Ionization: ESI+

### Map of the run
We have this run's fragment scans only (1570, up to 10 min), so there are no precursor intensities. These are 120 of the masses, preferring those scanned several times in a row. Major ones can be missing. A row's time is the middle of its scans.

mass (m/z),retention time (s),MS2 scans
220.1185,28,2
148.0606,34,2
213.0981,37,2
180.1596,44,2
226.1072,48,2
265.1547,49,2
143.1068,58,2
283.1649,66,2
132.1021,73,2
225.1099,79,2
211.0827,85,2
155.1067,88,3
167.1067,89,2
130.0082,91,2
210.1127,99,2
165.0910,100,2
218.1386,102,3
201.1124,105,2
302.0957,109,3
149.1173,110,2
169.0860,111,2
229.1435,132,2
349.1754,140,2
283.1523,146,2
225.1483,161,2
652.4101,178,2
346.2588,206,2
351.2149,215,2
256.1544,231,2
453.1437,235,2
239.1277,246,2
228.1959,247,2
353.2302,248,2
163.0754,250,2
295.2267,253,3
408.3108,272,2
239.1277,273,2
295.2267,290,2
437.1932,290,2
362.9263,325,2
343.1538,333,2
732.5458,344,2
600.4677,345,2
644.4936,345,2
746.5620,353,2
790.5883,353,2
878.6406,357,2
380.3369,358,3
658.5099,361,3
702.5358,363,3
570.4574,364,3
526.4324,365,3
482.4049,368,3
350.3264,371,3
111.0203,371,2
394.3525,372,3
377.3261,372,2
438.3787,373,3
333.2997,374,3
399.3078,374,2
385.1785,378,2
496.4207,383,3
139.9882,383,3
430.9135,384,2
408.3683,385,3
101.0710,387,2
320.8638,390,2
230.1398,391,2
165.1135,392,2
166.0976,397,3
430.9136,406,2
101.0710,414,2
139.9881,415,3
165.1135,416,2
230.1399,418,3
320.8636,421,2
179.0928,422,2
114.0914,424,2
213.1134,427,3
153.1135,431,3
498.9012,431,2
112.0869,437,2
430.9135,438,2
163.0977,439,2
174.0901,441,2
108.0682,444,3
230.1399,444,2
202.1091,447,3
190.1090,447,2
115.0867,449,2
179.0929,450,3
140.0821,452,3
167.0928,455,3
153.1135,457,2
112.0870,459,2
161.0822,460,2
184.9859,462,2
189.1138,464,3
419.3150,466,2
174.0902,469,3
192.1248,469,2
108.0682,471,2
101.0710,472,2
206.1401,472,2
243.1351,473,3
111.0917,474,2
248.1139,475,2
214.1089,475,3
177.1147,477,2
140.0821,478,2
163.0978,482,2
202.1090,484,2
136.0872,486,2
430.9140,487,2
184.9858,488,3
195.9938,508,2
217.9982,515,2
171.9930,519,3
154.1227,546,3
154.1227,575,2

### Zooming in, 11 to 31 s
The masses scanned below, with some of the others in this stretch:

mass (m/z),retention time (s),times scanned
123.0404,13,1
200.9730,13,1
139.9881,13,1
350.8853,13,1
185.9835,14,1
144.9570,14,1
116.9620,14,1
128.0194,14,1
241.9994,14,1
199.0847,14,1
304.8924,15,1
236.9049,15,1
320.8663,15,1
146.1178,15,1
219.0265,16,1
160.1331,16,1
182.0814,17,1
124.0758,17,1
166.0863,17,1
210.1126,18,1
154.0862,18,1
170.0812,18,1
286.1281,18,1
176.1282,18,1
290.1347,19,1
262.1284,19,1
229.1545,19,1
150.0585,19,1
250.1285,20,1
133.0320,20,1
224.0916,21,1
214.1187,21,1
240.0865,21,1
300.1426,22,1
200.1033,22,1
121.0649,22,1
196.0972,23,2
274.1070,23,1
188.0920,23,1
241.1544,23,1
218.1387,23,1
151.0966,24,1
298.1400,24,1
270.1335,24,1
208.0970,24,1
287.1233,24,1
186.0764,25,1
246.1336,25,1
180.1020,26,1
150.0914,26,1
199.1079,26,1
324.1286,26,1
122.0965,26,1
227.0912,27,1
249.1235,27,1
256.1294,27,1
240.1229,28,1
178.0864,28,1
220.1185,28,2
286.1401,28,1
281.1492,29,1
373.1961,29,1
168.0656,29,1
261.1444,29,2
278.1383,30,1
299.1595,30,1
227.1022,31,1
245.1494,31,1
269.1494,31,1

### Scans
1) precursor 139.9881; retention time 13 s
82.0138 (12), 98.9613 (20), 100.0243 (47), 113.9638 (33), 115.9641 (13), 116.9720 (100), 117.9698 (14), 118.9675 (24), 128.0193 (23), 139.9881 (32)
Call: Reads as inorganic or metal-containing ion.

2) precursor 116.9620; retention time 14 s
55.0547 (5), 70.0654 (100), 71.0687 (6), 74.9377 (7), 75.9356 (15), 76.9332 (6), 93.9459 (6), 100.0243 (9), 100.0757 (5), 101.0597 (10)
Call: Reads as inorganic or metal-containing ion. This scan alone may not settle the call.

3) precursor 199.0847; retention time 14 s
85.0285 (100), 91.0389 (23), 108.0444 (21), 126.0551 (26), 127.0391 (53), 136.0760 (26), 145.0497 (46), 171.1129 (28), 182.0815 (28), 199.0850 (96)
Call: Low-mass fragments fit 145.0497 C6H9O4+, 136.0760 C8H10NO+, 127.0391 C6H7O3+, 126.0551 C6H8NO2+, 108.0444 C6H6NO+, 91.0389 C3H7O3+. Possible markers: 136.0760 (tyrosine immonium).

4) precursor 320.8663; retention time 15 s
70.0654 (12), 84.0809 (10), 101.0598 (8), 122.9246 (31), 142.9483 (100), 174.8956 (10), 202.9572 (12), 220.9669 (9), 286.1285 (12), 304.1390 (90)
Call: Low-mass fragments fit 101.0598 C5H9O2+, 84.0809 C5H10N+, 70.0654 C4H8N+.

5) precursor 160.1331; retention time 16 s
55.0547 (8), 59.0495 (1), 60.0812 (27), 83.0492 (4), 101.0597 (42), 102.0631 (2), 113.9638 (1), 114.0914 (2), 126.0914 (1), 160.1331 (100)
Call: The ion is C8H18NO2+.
Peaks:
160.1331: C8H18NO2+ (precursor)
114.0914: C6H12NO+ (loss of C2H6O)
101.0597: C5H9O2+ (loss of C3H9N)
83.0492: C5H7O+
60.0812: C3H10N+
55.0547: C4H7+

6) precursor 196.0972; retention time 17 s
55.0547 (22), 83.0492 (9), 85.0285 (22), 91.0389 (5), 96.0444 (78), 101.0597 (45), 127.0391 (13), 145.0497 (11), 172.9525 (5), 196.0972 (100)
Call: Level 4: C10H13NO3 | [M+H]+.
Peaks:
196.0972: C10H14NO3+ (precursor)
127.0391: C6H7O3+ (loss of C4H7N)
101.0597: C5H9O2+ (loss of C5H5NO)
96.0444: C5H6NO+
91.0389: C3H7O3+
85.0285: C4H5O2+
83.0492: C5H7O+
55.0547: C4H7+

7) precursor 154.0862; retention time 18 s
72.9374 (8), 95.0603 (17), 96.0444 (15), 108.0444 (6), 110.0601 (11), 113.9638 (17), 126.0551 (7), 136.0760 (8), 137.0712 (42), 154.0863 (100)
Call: Tentative composition C8H12NO2+.

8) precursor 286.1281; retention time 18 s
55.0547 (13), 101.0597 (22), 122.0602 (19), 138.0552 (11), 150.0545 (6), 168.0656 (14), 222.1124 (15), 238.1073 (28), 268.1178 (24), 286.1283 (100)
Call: Level 4: C13H19NO6 | [M+H]+.
Peaks:
286.1283: C13H20NO6+ (precursor)
268.1178: C13H18NO5+ (loss of H2O)
238.1073: C12H16NO4+ (loss of CH4O2)
222.1124: C12H16NO3+ (loss of CH2O2 + H2O)
168.0656: C8H10NO3+
150.0545: C8H8NO2+
138.0552: C7H8NO2+
122.0602: C7H8NO+
101.0597: C5H9O2+
55.0547: C4H7+

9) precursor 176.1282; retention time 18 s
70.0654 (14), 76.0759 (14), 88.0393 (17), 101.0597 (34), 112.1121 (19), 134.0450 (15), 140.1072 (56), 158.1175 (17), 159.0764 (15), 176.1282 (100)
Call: Ion C8H18NO3+, likely [M+H]+ of C8H17NO3; structure open.
Possible structures for C8H17NO3 [M+H]+ (probability):
5-(2-hydroxypropylamino)pentanoic acid, CC(O)CNCCCCC(=O)O: 33%
5-(1-hydroxypropan-2-ylamino)pentanoic acid, CC(CO)NCCCCC(=O)O: 6%
other: 61%
Peaks:
176.1282: C8H18NO3+ (precursor)
158.1175: C8H16NO2+ (loss of H2O)
140.1072: C8H14NO+ (loss of 2 H2O)
112.1121: C7H14N+ (loss of CH2O2 + H2O)
101.0597: C5H9O2+ (loss of C3H9NO)
88.0393: C3H6NO2+ (loss of C5H12O)
76.0759: C3H10NO+
70.0654: C4H8N+

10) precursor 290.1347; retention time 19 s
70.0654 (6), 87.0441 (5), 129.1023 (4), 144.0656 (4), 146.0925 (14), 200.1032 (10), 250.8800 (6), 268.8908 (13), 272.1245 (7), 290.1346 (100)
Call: The ion is C11H20N3O6+.
Peaks:
290.1346: C11H20N3O6+ (precursor)
272.1245: C11H18N3O5+ (loss of H2O)
200.1032: C8H14N3O3+ (loss of C3H6O3)
146.0925: C5H12N3O2+
144.0656: C6H10NO3+
129.1023: C6H13N2O+
87.0441: C4H7O2+
70.0654: C4H8N+

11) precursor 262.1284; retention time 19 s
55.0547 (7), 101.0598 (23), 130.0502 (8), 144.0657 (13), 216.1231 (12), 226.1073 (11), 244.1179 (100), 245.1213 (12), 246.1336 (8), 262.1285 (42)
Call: The ion is C11H20NO6+.
Peaks:
262.1285: C11H20NO6+ (precursor)
244.1179: C11H18NO5+ (loss of H2O)
226.1073: C11H16NO4+ (loss of 2 H2O)
216.1231: C10H18NO4+ (loss of CH2O2)
144.0657: C6H10NO3+
130.0502: C5H8NO3+
101.0598: C5H9O2+
55.0547: C4H7+

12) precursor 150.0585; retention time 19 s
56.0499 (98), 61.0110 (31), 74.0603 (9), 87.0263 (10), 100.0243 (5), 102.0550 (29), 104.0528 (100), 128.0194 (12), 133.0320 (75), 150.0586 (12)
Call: [M+H]+ of Methionine (C5H11NO2S); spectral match. O=C(O)C(N)CCSC No standard was run, so an isomer is possible. Belongs to Organic acids and derivatives / Carboxylic acids and derivatives.
Peaks:
150.0586: C5H12NO2S+ (precursor)
133.0320: C5H9O2S+ (loss of NH3)
104.0528: C4H10NS+ (loss of CH2O2)
102.0550: C4H8NO2+ (loss of CH4S)
87.0263: C4H7S+ (loss of CH5NO2)
74.0603: C3H8NO+ (loss of C2H4OS)
61.0110: C2H5S+ (loss of C3H7NO2)
56.0499: C3H6N+ (loss of C2H6O2S)

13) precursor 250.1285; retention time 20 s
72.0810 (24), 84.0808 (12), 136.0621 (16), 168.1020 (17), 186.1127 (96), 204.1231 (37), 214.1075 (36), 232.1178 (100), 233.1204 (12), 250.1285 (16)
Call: Ion C10H20NO6+, likely [M+H]+ of C10H19NO6; structure open. Likely class: Carboxylic acids and derivatives.
Possible structures for C10H19NO6 [M+H]+ (probability):
CC(C)C(NCC1(O)OCC(O)C1O)C(=O)O (in silico): 14%
CC(C)C(NCC(=O)C(O)C(O)CO)C(=O)O: 13%
O=C(O)CCCCNCC1(O)OCC(O)C1O: 4%
other: 69%
Peaks:
250.1285: C10H20NO6+ (precursor)
232.1178: C10H18NO5+ (loss of H2O)
214.1075: C10H16NO4+ (loss of 2 H2O)
204.1231: C9H18NO4+ (loss of CH2O2)
186.1127: C9H16NO3+ (loss of CH2O2 + H2O)
168.1020: C9H14NO2+
84.0808: C5H10N+
72.0810: C4H10N+

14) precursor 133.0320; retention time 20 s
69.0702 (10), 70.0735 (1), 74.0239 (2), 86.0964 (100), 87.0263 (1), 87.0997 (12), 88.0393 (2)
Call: Appears at about the same time as scan 12, and together they fit one molecule, C5H11NO2S, as [M+H]+ there and [M+H-NH3]+ here. From this scan alone: Low-mass fragments fit 69.0702 C5H9+.

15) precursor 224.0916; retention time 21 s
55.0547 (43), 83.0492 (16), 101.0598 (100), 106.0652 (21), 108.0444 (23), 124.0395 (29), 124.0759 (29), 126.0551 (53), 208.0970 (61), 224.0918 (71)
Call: The ion is C11H14NO4+.
Peaks:
224.0918: C11H14NO4+ (precursor)
126.0551: C6H8NO2+ (loss of C5H6O2)
124.0759: C7H10NO+
124.0395: C6H6NO2+
108.0444: C6H6NO+
106.0652: C7H8N+
101.0598: C5H9O2+
83.0492: C5H7O+
55.0547: C4H7+

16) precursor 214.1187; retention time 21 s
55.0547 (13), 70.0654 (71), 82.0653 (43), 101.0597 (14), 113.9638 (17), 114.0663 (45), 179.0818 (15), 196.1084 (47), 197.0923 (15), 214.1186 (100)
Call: The ion is C9H16N3O3+.
Peaks:
214.1186: C9H16N3O3+ (precursor)
197.0923: C9H13N2O3+ (loss of NH3)
196.1084: C9H14N3O2+ (loss of H2O)
179.0818: C9H11N2O2+ (loss of H2O + NH3)
114.0663: C4H8N3O+
101.0597: C5H9O2+
82.0653: C5H8N+
70.0654: C4H8N+
55.0547: C4H7+

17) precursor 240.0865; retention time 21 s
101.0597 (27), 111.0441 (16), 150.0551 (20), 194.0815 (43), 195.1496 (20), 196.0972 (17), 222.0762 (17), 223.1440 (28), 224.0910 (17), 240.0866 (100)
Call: Ion C11H14NO5+, likely [M+H]+ of C11H13NO5; structure open.
Peaks:
240.0866: C11H14NO5+ (precursor)
222.0762: C11H12NO4+ (loss of H2O)
196.0972: C10H14NO3+ (loss of CO2)
194.0815: C10H12NO3+ (loss of CH2O2)
150.0551: C8H8NO2+ (loss of C3H6O3)
111.0441: C6H7O2+
101.0597: C5H9O2+

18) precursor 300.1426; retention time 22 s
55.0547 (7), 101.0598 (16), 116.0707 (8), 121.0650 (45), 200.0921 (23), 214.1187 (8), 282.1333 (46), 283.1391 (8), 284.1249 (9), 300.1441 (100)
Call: Losses from the precursor: H2O to 282.1333. Low-mass fragments fit 121.0650 C8H9O+, 116.0707 C5H10NO2+, 101.0598 C5H9O2+, 55.0547 C4H7+.

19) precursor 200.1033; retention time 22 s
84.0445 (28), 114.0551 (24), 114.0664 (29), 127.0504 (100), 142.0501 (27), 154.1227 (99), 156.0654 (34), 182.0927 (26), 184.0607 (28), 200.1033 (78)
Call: Tentative composition C8H14N3O3+.
Peaks:
200.1033: C8H14N3O3+ (precursor)
182.0927: C8H12N3O2+ (loss of H2O)
156.0654: C7H10NO3+ (loss of CH4N2)
142.0501: C6H8NO3+ (loss of C2H6N2)
127.0504: C5H7N2O2+ (loss of C3H7NO)
114.0664: C4H8N3O+ (loss of C4H6O2)
114.0551: C5H8NO2+ (loss of C3H6N2O)
84.0445: C4H6NO+

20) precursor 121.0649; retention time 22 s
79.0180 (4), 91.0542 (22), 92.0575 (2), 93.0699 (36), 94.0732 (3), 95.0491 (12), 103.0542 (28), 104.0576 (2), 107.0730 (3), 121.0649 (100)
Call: The ion is C8H9O+.
Peaks:
121.0649: C8H9O+ (precursor)
103.0542: C8H7+ (loss of H2O)
95.0491: C6H7O+ (loss of C2H2)
93.0699: C7H9+ (loss of CO)
91.0542: C7H7+ (loss of CH2O)
79.0180: C5H3O+ (loss of C3H6)

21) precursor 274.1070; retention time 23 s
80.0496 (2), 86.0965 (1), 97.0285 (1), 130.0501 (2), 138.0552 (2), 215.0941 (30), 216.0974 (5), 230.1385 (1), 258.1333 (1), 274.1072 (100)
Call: Ranked ion formulas (unconfirmed): C15H16NO4+, score 0.72. If right, neutral C15H15NO4, [M+H]+. Assuming C15H16NO4+: assigned product ions: 138.0552 C7H8NO2+, 130.0501 C5H8NO3+, 97.0285 C5H5O2+, 80.0496 C5H6N+.

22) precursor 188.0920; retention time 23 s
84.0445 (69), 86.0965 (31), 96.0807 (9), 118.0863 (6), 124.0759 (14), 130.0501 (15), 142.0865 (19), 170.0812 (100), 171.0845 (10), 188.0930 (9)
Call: The ion is C8H14NO4+. Likely class: Carboxylic acids and derivatives.
Peaks:
188.0930: C8H14NO4+ (precursor)
170.0812: C8H12NO3+ (loss of H2O)
142.0865: C7H12NO2+ (loss of CH2O2)
130.0501: C5H8NO3+ (loss of C3H6O)
124.0759: C7H10NO+ (loss of CH2O2 + H2O)
118.0863: C5H12NO2+ (loss of C3H2O2)
96.0807: C6H10N+ (loss of C2H4O4)
86.0965: C5H12N+
84.0445: C4H6NO+

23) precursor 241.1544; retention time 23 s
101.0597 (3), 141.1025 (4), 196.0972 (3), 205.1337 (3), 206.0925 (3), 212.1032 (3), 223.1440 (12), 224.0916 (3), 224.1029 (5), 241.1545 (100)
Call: Tentative composition C12H21N2O3+.
Peaks:
241.1545: C12H21N2O3+ (precursor)
223.1440: C12H19N2O2+ (loss of H2O)
205.1337: C12H17N2O+ (loss of 2 H2O)
196.0972: C10H14NO3+ (loss of C2H7N)
141.1025: C7H13N2O+
101.0597: C5H9O2+

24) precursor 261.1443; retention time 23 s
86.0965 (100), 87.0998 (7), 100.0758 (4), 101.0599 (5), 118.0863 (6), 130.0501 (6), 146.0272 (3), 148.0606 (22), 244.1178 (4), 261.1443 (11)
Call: C11H20N2O5, [M+H]+: Leu-Glu or an isomer (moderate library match). O=C(O)CCC(NC(=O)C(N)CC(C)C)C(=O)O. Belongs to Carboxylic acids and derivatives.
Peaks:
261.1443: C11H21N2O5+ (precursor)
148.0606: C5H10NO4+
130.0501: C5H8NO3+
118.0863: C5H12NO2+
100.0758: C5H10NO+
86.0965: C5H12N+

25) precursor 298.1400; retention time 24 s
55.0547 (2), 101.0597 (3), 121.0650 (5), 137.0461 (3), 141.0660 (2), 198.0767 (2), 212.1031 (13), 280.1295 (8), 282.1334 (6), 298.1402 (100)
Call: Tentative composition C13H20N3O5+. This ion alone may not settle the call.
Peaks:
298.1402: C13H20N3O5+ (precursor)
280.1295: C13H18N3O4+ (loss of H2O)
212.1031: C9H14N3O3+ (loss of C4H6O2)
198.0767: C9H12NO4+
141.0660: C6H9N2O2+
121.0650: C8H9O+
101.0597: C5H9O2+
55.0547: C4H7+

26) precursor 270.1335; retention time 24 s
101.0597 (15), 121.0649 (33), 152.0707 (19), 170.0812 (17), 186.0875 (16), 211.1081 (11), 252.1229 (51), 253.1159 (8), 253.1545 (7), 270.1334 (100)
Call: The ion is C13H20NO5+.
Peaks:
270.1334: C13H20NO5+ (precursor)
252.1229: C13H18NO4+ (loss of H2O)
170.0812: C8H12NO3+
152.0707: C8H10NO2+
121.0649: C8H9O+
101.0597: C5H9O2+

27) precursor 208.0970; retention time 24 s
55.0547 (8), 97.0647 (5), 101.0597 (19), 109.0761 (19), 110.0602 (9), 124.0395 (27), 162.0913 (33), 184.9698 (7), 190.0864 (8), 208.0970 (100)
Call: The ion is C11H14NO3+.
Peaks:
208.0970: C11H14NO3+ (precursor)
190.0864: C11H12NO2+ (loss of H2O)
162.0913: C10H12NO+ (loss of CH2O2)
124.0395: C6H6NO2+ (loss of C5H8O)
110.0602: C6H8NO+ (loss of C5H6O2)
101.0597: C5H9O2+
97.0647: C6H9O+
55.0547: C4H7+

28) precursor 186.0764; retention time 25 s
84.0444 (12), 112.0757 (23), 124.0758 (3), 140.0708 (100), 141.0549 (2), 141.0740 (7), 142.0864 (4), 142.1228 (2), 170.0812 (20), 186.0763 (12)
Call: The ion is C8H12NO4+.
Possible structures for C8H11NO4 [M+H]+ (probability):
1-(2-oxopropanoyl)pyrrolidine-2-carboxylic acid, CC(=O)C(=O)N1CCCC1C(=O)O: 23%
other: 77%
Peaks:
186.0763: C8H12NO4+ (precursor)
140.0708: C7H10NO2+ (loss of CH2O2)
112.0757: C6H10NO+ (loss of C2H2O3)
84.0444: C4H6NO+

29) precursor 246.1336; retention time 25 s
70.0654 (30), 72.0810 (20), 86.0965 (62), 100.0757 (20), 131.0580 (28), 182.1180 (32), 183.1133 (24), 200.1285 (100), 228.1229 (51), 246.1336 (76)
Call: Ion C11H20NO5+, likely [M+H]+ of C11H19NO5; structure open. Likely class: Carboxylic acids and derivatives.
Peaks:
246.1336: C11H20NO5+ (precursor)
228.1229: C11H18NO4+ (loss of H2O)
200.1285: C10H18NO3+ (loss of CH2O2)
182.1180: C10H16NO2+ (loss of CH2O2 + H2O)
100.0757: C5H10NO+
86.0965: C5H12N+
72.0810: C4H10N+
70.0654: C4H8N+

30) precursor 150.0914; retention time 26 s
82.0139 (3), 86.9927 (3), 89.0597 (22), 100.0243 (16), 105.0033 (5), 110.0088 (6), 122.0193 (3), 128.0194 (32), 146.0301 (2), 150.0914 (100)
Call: The ion is C9H12NO+. This ion alone may not settle the call.

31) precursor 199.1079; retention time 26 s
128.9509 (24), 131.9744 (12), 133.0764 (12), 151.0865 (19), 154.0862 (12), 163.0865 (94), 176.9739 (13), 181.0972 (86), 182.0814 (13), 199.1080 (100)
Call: Ion C9H15N2O3+, likely [M+H]+ of C9H14N2O3; structure open.
Possible structures for C9H14N2O3 [M+H]+ (probability):
2-Methyl-3-(2',3',4'-trihydroxybutyl)pyrazine, Cc1nccnc1CC(O)C(O)CO: 6%
OCCc1cnc(CCO)c(CO)n1 (in silico): 5%
other: 89%
Peaks:
199.1080: C9H15N2O3+ (precursor)
182.0814: C9H12NO3+ (loss of NH3)
181.0972: C9H13N2O2+ (loss of H2O)
163.0865: C9H11N2O+ (loss of 2 H2O)
154.0862: C8H12NO2+ (loss of CH3NO)
151.0865: C8H11N2O+ (loss of CH4O2)
133.0764: C8H9N2+

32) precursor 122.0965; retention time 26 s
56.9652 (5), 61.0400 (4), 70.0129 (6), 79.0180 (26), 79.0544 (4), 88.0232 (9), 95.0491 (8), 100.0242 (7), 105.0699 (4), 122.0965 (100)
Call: The ion is C8H12N+. This scan alone may not settle the call.

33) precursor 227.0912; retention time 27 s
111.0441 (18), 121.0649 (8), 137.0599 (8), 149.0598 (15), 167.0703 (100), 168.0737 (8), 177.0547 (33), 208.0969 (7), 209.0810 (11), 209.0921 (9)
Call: Ion C11H15O5+, likely [M+H]+ of C11H14O5; structure open.
Peaks:
209.0810: C11H13O4+ (loss of H2O)
177.0547: C10H9O3+
167.0703: C9H11O3+ (loss of C2H4O2)
149.0598: C9H9O2+ (loss of C2H6O3)
137.0599: C8H9O2+ (loss of C3H6O3)
121.0649: C8H9O+
111.0441: C6H7O2+

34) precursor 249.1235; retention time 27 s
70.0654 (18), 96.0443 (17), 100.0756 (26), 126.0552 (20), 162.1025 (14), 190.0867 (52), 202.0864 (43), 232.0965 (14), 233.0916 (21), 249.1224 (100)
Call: Tentative composition C13H17N2O3+.
Peaks:
249.1224: C13H17N2O3+ (precursor)
233.0916: C12H13N2O3+ (loss of CH4)
232.0965: C13H14NO3+ (loss of NH3)
202.0864: C12H12NO2+ (loss of CH5NO)
190.0867: C11H12NO2+ (loss of C2H5NO)
126.0552: C6H8NO2+
100.0756: C5H10NO+
96.0443: C5H6NO+
70.0654: C4H8N+

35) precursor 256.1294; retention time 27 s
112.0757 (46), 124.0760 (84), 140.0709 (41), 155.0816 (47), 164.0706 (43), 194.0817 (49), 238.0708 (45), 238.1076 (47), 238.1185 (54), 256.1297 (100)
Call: Tentative composition C11H18N3O4+.
Peaks:
256.1297: C11H18N3O4+ (precursor)
238.1185: C11H16N3O3+ (loss of H2O)
194.0817: C10H12NO3+ (loss of CH6N2O)
164.0706: C9H10NO2+ (loss of C2H8N2O2)
155.0816: C7H11N2O2+
140.0709: C7H10NO2+
124.0760: C7H10NO+
112.0757: C6H10NO+

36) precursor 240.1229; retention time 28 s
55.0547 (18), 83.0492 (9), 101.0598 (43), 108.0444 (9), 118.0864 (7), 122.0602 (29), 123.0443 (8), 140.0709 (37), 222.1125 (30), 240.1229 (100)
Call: The ion is C12H18NO4+.
Peaks:
240.1229: C12H18NO4+ (precursor)
222.1125: C12H16NO3+ (loss of H2O)
140.0709: C7H10NO2+
123.0443: C7H7O2+
122.0602: C7H8NO+
118.0864: C5H12NO2+
108.0444: C6H6NO+
101.0598: C5H9O2+
83.0492: C5H7O+
55.0547: C4H7+

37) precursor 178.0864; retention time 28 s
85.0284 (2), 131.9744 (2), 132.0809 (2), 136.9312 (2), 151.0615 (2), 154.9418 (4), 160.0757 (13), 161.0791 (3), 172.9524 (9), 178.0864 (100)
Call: The ion is C10H12NO2+.

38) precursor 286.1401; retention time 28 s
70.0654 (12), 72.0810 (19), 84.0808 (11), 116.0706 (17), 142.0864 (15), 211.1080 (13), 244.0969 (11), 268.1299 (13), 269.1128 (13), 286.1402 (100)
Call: The ion is best explained as C12H20N3O5+.
Peaks:
286.1402: C12H20N3O5+ (precursor)
269.1128: C12H17N2O5+ (loss of NH3)
268.1299: C12H18N3O4+ (loss of H2O)
211.1080: C10H15N2O3+ (loss of C2H5NO2)
142.0864: C7H12NO2+
116.0706: C5H10NO2+
84.0808: C5H10N+
72.0810: C4H10N+
70.0654: C4H8N+

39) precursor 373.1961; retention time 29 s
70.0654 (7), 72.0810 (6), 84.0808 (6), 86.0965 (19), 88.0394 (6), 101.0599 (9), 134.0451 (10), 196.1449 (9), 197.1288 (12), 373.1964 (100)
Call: Low-mass fragments fit 101.0599 C5H9O2+, 88.0394 C3H6NO2+, 86.0965 C5H12N+, 84.0808 C5H10N+, 72.0810 C4H10N+, 70.0654 C4H8N+. Possible markers: 86.0965 (leucine or isoleucine immonium), 84.0808 (lysine or pipecolate immonium), 70.0654 (proline immonium).

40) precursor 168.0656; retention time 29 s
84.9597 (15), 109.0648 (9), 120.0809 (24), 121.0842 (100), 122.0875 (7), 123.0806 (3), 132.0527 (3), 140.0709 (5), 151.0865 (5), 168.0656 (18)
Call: Tentative composition C8H10NO3+. This scan alone may not settle the call. Much of the strong signal is not assigned to this ion.

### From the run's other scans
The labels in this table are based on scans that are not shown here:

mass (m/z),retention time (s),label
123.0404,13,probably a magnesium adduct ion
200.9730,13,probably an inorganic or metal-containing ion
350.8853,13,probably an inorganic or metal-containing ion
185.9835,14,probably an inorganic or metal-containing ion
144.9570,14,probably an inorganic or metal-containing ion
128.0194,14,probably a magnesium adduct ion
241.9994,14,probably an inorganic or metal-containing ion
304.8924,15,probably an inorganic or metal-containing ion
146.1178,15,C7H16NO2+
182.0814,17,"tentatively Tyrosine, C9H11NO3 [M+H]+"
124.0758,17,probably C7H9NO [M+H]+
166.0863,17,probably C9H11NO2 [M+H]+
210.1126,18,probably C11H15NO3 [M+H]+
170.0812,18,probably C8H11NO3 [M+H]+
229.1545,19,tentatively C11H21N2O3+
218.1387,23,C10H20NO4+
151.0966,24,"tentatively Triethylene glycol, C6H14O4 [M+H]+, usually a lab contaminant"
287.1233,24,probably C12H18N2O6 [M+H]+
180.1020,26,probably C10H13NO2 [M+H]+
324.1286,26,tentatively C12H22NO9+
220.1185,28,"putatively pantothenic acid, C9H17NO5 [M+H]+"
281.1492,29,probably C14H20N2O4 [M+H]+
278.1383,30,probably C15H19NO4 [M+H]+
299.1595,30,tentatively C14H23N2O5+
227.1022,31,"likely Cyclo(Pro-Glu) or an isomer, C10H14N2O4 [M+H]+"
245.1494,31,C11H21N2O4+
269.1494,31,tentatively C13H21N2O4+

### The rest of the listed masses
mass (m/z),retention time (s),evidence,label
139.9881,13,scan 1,probably an inorganic or metal-containing ion
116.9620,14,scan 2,probably an inorganic or metal-containing ion
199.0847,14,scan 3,unknown
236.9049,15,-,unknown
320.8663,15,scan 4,unknown
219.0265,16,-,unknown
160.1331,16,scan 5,C8H18NO2+
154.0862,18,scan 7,tentatively C8H12NO2+
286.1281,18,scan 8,probably C13H19NO6 [M+H]+
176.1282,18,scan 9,probably C8H17NO3 [M+H]+
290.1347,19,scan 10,C11H20N3O6+
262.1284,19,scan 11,C11H20NO6+
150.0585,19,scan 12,"putatively Methionine, C5H11NO2S [M+H]+"
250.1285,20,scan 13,probably C10H19NO6 [M+H]+
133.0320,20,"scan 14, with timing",probably [M+H-NH3]+ of the molecule that gives 150.0585 (putatively Methionine)
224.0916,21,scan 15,C11H14NO4+
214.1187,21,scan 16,C9H16N3O3+
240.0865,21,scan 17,probably C11H13NO5 [M+H]+
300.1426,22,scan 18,unknown
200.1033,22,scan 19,tentatively C8H14N3O3+
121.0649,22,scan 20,C8H9O+
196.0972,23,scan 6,probably C10H13NO3 [M+H]+
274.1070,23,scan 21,unknown
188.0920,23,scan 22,C8H14NO4+
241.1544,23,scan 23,tentatively C12H21N2O3+
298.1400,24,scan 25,tentatively C13H20N3O5+
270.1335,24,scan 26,C13H20NO5+
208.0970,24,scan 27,C11H14NO3+
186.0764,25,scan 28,C8H12NO4+
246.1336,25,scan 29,probably C11H19NO5 [M+H]+
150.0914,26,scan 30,probably C9H12NO+
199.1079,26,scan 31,probably C9H14N2O3 [M+H]+
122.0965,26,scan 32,probably C8H12N+
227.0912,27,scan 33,probably C11H14O5 [M+H]+
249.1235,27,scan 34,tentatively C13H17N2O3+
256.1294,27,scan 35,tentatively C11H18N3O4+
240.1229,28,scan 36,C12H18NO4+
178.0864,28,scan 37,probably C10H12NO2+
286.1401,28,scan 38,C12H20N3O5+
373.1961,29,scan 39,unknown
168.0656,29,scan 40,tentatively C8H10NO3+ (the spectrum may be mixed)
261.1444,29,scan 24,"tentatively Leu-Glu or an isomer, C11H20N2O5 [M+H]+"

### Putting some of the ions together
- At 19 s, 2 masses probably come from one molecule, putatively Methionine (C5H11NO2S): 150.0585 [M+H]+ and 133.0320 [M+H-NH3]+.